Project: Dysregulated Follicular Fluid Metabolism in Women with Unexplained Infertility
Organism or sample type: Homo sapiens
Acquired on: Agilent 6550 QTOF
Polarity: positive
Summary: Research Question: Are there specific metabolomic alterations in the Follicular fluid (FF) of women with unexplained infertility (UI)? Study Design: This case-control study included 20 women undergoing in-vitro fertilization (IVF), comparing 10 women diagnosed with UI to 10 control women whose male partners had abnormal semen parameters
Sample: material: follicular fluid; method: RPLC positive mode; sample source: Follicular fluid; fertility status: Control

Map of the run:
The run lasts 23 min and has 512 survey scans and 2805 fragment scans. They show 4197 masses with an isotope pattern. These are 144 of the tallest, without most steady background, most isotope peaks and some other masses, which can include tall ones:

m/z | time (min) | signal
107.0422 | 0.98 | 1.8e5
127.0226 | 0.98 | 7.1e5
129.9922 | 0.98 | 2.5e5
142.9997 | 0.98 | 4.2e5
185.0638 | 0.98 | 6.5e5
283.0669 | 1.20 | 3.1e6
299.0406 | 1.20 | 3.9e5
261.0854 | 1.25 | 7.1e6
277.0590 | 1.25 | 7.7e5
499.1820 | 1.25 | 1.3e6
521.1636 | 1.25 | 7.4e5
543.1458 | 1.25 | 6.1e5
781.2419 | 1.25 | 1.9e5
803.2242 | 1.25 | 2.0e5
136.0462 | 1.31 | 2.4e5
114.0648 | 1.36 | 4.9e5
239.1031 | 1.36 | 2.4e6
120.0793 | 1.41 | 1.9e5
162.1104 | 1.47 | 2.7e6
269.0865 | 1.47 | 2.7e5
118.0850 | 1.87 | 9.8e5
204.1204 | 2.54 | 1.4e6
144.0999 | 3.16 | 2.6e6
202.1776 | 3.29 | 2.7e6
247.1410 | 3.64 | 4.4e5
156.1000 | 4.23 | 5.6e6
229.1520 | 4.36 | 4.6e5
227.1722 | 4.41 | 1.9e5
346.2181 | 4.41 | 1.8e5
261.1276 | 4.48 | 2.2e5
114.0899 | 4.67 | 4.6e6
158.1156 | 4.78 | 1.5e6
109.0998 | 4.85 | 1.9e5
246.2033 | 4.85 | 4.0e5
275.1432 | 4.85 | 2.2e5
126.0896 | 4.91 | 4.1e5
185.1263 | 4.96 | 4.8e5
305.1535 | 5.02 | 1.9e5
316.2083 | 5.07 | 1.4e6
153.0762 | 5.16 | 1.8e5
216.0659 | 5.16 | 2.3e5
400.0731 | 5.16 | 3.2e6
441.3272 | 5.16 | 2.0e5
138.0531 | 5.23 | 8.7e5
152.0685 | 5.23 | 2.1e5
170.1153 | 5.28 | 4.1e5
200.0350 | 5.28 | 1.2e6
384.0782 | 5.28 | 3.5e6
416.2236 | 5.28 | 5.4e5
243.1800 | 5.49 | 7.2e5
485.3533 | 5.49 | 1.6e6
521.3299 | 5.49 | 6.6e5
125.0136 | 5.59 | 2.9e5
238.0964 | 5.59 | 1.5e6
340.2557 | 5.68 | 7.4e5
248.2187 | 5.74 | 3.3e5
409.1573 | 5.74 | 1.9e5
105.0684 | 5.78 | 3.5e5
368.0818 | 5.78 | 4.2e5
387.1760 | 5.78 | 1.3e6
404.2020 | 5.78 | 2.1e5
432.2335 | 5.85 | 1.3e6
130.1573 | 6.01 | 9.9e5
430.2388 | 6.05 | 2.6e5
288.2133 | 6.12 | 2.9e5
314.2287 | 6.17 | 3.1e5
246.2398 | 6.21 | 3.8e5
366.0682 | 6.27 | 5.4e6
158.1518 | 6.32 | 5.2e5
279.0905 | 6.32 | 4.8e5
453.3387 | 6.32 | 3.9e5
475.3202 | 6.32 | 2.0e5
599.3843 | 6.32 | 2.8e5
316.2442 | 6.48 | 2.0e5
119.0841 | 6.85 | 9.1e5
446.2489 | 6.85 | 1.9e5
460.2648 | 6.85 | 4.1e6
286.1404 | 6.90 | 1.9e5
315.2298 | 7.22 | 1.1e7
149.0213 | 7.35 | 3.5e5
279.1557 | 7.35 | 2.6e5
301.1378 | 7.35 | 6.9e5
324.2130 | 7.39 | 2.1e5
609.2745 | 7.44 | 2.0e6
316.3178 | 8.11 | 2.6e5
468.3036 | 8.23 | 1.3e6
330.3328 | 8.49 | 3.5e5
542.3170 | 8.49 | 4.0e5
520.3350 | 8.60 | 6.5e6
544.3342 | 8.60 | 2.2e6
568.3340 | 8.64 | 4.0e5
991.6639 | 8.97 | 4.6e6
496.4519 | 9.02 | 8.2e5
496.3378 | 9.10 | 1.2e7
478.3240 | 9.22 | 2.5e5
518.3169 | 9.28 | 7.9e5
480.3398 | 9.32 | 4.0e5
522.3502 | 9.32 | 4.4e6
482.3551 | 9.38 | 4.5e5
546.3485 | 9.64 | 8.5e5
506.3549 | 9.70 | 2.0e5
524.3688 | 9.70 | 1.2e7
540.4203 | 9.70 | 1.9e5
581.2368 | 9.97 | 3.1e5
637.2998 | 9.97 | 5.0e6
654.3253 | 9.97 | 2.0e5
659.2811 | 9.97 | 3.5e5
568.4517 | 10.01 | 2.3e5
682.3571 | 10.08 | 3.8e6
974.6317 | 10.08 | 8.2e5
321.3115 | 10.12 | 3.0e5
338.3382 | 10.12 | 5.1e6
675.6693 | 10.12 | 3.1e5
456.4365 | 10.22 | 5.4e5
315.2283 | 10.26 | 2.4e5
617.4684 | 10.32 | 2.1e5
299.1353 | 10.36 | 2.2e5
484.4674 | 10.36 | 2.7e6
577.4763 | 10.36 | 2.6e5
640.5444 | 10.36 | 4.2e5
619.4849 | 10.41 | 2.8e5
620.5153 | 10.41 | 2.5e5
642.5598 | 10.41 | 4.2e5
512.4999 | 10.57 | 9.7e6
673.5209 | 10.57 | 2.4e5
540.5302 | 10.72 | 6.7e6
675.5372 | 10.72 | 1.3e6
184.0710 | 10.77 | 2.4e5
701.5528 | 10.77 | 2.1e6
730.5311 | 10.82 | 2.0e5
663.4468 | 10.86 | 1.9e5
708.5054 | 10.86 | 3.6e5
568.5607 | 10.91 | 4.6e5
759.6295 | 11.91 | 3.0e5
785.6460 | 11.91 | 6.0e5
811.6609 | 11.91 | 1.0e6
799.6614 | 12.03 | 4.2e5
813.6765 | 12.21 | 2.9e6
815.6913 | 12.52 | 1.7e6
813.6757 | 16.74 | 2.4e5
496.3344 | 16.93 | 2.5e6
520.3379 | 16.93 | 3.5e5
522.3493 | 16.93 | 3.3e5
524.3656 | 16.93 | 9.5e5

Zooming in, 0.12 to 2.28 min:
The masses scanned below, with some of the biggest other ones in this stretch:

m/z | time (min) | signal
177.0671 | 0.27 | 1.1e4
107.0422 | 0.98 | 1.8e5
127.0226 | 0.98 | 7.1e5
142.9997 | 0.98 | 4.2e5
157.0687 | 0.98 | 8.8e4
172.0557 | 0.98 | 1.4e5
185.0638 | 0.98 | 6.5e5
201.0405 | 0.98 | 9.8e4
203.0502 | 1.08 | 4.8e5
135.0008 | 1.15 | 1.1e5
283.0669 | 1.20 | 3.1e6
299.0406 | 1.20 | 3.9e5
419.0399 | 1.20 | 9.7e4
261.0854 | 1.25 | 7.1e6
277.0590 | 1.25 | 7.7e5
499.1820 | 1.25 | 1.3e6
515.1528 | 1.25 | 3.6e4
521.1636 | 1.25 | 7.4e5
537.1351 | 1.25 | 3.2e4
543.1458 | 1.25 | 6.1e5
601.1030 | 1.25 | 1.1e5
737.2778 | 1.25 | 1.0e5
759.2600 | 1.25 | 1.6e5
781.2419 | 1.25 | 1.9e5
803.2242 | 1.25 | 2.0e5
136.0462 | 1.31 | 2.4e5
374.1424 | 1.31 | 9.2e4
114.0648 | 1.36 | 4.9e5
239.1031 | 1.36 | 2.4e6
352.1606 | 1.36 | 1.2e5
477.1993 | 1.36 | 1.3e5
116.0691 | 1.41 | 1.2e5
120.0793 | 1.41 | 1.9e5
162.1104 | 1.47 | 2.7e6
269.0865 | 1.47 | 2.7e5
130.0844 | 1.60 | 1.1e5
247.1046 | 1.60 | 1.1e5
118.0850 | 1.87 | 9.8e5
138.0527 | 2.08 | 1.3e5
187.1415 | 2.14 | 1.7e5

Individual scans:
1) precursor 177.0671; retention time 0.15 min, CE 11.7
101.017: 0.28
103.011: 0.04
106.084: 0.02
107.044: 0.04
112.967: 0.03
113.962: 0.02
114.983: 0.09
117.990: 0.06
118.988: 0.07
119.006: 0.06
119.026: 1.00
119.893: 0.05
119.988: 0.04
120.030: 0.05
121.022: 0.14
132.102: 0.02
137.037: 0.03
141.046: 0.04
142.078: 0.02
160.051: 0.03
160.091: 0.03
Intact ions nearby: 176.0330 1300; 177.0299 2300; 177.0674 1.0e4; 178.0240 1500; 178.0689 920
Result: Candidate ion formulas, none certain: C6H13N2O2S+ 0.13. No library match.

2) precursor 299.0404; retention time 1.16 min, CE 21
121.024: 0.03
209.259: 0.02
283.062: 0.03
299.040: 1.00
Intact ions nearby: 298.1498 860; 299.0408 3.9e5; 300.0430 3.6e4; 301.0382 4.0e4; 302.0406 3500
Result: Best ion formula, uncertain: C8H17KN2NaO4S+. This ion alone may not settle the call.

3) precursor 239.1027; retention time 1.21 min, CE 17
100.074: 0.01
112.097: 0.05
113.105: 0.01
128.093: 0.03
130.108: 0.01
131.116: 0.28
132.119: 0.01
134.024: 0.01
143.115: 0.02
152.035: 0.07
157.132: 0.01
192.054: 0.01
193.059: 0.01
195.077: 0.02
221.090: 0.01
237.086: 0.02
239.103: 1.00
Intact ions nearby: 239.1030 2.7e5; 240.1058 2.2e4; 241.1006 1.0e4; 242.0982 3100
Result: Likely 4-(2-Hydroxyethyl)-1-piperazineethanesulfonic acid, O=S(=O)(O)CCN1CCN(CCO)CC1 (C8H18N2O4S, [M+H]+). (p = 0.79). Class: Diazinanes. This scan alone may not settle the call.
Peaks:
- 239.103 precursor
- 131.116 C6H15N2O+ (*N1CCN(CCO)CC1)
Candidates for C8H18N2O4S [M+H]+, with the chance of each:
- 4-(2-Hydroxyethyl)-1-piperazineethanesulfonic acid, O=S(=O)(O)CCN1CCN(CCO)CC1, p=79%
- not listed, p=21%

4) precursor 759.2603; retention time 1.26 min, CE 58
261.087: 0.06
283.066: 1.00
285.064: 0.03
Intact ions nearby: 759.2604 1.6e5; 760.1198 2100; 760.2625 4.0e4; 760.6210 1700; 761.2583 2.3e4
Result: Candidate ion formulas, none certain: C22H52N2O24P+ 0.69; C27H52O22P+ 0.30. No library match.

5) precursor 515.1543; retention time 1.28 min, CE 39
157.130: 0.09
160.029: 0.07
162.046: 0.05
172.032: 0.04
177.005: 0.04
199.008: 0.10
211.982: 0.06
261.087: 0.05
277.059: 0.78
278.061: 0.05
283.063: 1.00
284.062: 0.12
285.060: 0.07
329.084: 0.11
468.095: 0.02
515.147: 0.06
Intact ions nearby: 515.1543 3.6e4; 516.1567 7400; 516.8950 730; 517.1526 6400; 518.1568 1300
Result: Best ion formula, uncertain: C16H36KN4O8S2+. This ion alone may not settle the call. (p = 0.65).
Peaks:
- 160.029 C3H11KN3S+

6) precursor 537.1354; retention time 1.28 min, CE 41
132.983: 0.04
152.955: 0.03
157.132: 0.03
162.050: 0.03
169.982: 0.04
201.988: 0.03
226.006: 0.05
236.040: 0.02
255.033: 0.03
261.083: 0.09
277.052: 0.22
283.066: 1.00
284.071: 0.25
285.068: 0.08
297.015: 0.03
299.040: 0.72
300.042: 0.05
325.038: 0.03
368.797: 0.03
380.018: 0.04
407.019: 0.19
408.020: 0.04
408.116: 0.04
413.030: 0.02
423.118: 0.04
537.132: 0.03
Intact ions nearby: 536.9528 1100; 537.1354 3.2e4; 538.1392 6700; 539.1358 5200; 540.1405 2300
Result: Best ion formula, uncertain: C16H35KN4NaO8S2+. This ion alone may not settle the call. (p = 0.80).
Peaks:
- 537.132 precursor
- 380.018 C9H20KNNaO7S2+ loss of C7H15N3O

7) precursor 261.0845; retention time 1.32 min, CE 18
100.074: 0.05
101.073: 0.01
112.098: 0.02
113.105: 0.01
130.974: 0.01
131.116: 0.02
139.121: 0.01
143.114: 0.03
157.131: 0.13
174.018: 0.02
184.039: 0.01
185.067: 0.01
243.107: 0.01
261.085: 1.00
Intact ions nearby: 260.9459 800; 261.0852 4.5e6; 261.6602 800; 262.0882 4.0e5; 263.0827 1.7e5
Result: Tentatively 4-(2-Hydroxyethyl)-1-piperazineethanesulfonic acid, O=S(=O)(O)CCN1CCN(CCO)CC1 (C8H18N2O4S, [M+Na]+). (p = 0.59). Class: Diazinanes.
Peaks:
- 261.085 precursor
- 184.039 C6H11NNaO2S+ loss of C2H7NO2
- 174.018 C4H9NNaO3S+ loss of C4H9NO
- 157.131 C8H17N2O+ loss of HNaO3S
- 139.121 C8H15N2+
- 100.074 C5H10NO+ loss of C3H8NNaO3S
Candidates for C8H18N2O4S [M+Na]+, with the chance of each:
- 4-(2-Hydroxyethyl)-1-piperazineethanesulfonic acid, O=S(=O)(O)CCN1CCN(CCO)CC1, p=59%
- not listed, p=41%

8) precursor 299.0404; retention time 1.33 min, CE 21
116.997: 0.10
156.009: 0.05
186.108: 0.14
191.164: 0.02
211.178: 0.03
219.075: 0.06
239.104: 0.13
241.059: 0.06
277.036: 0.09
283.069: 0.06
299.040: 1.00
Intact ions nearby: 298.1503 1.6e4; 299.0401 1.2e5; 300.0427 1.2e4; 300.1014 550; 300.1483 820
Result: Best ion formula, uncertain: C8H17KN2NaO4S+. This ion alone may not settle the call. (p = 0.84).
Peaks:
- 299.040 precursor
- 219.075 C6H16N2NaO3S+ loss of C2HKO
- 186.108 C7H17NNaO3+ loss of CKNOS
- 156.009 C6H6NO2S+
- 116.997 C2H6NaO2S+ loss of C6H11KN2O2

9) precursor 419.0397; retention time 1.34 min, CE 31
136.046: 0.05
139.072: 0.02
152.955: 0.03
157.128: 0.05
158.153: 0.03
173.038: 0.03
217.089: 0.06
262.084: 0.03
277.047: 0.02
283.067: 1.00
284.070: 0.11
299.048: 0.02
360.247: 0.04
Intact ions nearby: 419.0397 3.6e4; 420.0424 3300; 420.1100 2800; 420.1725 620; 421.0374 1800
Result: Candidate ion formulas, none certain: C11H21N2O9P2S+ 0.43. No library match.

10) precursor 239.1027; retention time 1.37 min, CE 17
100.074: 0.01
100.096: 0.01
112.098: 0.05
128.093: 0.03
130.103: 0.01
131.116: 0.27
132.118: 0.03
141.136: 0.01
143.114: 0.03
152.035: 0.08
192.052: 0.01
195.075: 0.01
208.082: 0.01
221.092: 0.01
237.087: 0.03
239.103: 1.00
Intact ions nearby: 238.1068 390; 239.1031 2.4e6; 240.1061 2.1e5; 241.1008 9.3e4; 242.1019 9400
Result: Likely 4-(2-Hydroxyethyl)-1-piperazineethanesulfonic acid, O=S(=O)(O)CCN1CCN(CCO)CC1 (C8H18N2O4S, [M+H]+). (p = 0.78). Class: Diazinanes. This scan alone may not settle the call.
Peaks:
- 239.103 precursor
- 131.116 C6H15N2O+ (*N1CCN(CCO)CC1)
Candidates for C8H18N2O4S [M+H]+, with the chance of each:
- 4-(2-Hydroxyethyl)-1-piperazineethanesulfonic acid, O=S(=O)(O)CCN1CCN(CCO)CC1, p=78%
- not listed, p=22%

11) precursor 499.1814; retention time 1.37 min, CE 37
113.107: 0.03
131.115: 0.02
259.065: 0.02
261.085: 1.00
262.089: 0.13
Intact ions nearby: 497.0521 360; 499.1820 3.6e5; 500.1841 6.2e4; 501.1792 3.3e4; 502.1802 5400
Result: Appears at about the same time as scan 7, and the two masses fit one molecule, C8H18N2O4S, as [M+Na]+ there and [2M+Na]+ here. That would make the ion C16H36N4NaO8S2+.

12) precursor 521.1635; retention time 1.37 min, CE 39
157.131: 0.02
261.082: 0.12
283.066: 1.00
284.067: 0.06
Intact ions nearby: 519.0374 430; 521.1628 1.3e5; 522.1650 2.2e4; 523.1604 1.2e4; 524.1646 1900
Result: Appears at about the same time as scan 5, and together they fit one molecule, C16H36N4O8S2, as [M+K]+ there and [M+2Na-H]+ here. From this scan alone: Candidate ion formulas, none certain: C24H30N2O9P+ 0.09. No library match.

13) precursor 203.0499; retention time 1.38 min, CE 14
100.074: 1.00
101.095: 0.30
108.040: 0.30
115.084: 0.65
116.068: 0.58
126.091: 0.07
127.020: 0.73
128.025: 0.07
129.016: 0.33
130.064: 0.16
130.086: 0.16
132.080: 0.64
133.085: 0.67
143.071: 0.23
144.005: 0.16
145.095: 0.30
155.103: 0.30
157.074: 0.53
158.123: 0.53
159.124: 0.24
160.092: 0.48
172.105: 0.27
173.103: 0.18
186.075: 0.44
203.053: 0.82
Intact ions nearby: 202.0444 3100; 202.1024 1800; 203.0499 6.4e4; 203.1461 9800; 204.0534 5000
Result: Fragments with one fitting formula: 157.074 C10H9N2+, 130.064 C9H8N+. Possible markers: 130.064 (indole methylene). No confident formula. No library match.

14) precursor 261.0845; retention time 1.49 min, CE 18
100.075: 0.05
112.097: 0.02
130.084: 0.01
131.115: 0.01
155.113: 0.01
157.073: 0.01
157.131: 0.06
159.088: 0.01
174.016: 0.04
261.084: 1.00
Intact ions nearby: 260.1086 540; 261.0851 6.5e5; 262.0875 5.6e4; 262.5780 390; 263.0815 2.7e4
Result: Composition C8H18N2NaO4S+; not identified further. This scan alone may not settle the call.

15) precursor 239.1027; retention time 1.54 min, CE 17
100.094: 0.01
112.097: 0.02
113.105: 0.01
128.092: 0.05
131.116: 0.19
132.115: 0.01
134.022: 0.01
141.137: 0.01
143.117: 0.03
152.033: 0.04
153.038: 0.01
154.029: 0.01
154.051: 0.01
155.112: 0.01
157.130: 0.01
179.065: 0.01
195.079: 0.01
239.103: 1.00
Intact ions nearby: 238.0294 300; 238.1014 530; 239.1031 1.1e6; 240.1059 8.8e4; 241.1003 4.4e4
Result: Composition C8H19N2O4S+; not identified further. This scan alone may not settle the call.

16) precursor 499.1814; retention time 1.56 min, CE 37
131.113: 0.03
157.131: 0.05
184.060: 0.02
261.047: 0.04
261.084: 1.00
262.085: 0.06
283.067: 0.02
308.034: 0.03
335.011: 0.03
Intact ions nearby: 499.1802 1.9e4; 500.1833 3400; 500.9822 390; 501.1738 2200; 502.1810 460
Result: This mass peaks at the same time as that of scan 7, and the two masses fit one molecule, C8H18N2O4S, as [M+Na]+ there and [2M+Na]+ here. That would make the ion C16H36N4NaO8S2+.

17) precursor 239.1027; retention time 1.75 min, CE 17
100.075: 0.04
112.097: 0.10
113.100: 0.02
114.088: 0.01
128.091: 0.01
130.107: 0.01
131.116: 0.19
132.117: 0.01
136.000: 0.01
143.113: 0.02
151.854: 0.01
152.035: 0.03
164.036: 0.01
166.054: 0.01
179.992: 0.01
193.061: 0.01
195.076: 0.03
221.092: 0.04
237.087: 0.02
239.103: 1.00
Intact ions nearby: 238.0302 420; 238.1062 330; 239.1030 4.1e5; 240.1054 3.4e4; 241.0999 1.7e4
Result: Likely 4-(2-Hydroxyethyl)-1-piperazineethanesulfonic acid, O=S(=O)(O)CCN1CCN(CCO)CC1 (C8H18N2O4S, [M+H]+). This scan alone may not settle the call. (p = 0.74).
Peaks:
- 239.103 precursor
- 221.092 C8H17N2O3S+ loss of H2O
- 164.036 C5H10NO3S+ loss of C3H9NO
- 131.116 C6H15N2O+ (*N1CCN(CCO)CC1)
- 100.075 C5H10NO+ loss of C3H9NO3S
Candidates for C8H18N2O4S [M+H]+, with the chance of each:
- 4-(2-Hydroxyethyl)-1-piperazineethanesulfonic acid, O=S(=O)(O)CCN1CCN(CCO)CC1, p=74%
- not listed, p=26%

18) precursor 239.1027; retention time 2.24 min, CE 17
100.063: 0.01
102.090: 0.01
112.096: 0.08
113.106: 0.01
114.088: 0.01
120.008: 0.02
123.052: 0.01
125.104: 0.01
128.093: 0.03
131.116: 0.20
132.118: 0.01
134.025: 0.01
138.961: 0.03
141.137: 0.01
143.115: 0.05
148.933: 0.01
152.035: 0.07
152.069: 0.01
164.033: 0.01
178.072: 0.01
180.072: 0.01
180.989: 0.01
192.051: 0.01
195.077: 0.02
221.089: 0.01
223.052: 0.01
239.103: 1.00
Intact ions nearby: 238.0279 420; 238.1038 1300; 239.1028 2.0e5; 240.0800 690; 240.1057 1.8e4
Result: Composition C8H19N2O4S+; not identified further. This scan alone may not settle the call.

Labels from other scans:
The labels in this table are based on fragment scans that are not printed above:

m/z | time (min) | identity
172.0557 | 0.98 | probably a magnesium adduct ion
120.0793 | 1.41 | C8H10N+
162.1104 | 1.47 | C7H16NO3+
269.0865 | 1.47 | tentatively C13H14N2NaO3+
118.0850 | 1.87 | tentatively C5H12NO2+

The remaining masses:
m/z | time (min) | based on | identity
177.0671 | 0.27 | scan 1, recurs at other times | not assigned (perhaps background, or a peak's tail)
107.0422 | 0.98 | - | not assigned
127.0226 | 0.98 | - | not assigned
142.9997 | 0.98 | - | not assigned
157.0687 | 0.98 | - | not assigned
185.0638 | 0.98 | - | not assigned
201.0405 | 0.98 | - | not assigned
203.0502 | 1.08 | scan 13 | not assigned
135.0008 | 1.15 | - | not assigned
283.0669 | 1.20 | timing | probably [M+2Na-H]+ of the molecule that gives 261.0854 (C8H18N2O4S), usually a lab contaminant
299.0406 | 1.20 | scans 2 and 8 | tentatively C8H17KN2NaO4S+
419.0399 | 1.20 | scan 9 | not assigned
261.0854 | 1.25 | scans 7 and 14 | tentatively 4-(2-Hydroxyethyl)-1-piperazineethanesulfonic acid, C8H18N2O4S [M+Na]+, usually a lab contaminant
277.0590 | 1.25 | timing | probably [M+K]+ of the molecule that gives 261.0854 (C8H18N2O4S), usually a lab contaminant
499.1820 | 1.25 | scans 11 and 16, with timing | probably [2M+Na]+ of the molecule that gives 261.0854 (C8H18N2O4S), usually a lab contaminant
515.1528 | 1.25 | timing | probably [2M+K]+ of the molecule that gives 261.0854 (C8H18N2O4S), usually a lab contaminant
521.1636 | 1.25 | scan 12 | not assigned
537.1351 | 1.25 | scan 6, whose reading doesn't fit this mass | not assigned
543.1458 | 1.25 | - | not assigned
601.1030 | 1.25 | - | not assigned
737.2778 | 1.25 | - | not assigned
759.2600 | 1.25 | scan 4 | not assigned
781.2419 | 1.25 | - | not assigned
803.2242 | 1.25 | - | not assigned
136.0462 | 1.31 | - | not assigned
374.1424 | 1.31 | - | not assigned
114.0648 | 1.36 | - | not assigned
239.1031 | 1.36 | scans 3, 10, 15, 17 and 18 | likely 4-(2-Hydroxyethyl)-1-piperazineethanesulfonic acid, C8H18N2O4S [M+H]+, usually a lab contaminant
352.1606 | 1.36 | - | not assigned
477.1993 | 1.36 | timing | probably [2M+H]+ of the molecule that gives 239.1031 (C8H18N2O4S), usually a lab contaminant
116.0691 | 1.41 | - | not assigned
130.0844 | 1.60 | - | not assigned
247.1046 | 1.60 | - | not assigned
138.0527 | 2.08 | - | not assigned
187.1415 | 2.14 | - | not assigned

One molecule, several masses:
- At 1.25 min, 5 masses probably come from one molecule, tentatively 4-(2-Hydroxyethyl)-1-piperazineethanesulfonic acid (C8H18N2O4S), usually a lab contaminant: 261.0854 [M+Na]+, 277.0590 [M+K]+, 283.0669 [M+2Na-H]+, 499.1820 [2M+Na]+ and 515.1528 [2M+K]+.
- At 1.36 min, 2 masses probably come from one molecule, likely 4-(2-Hydroxyethyl)-1-piperazineethanesulfonic acid (C8H18N2O4S), usually a lab contaminant: 239.1031 [M+H]+ and 477.1993 [2M+H]+.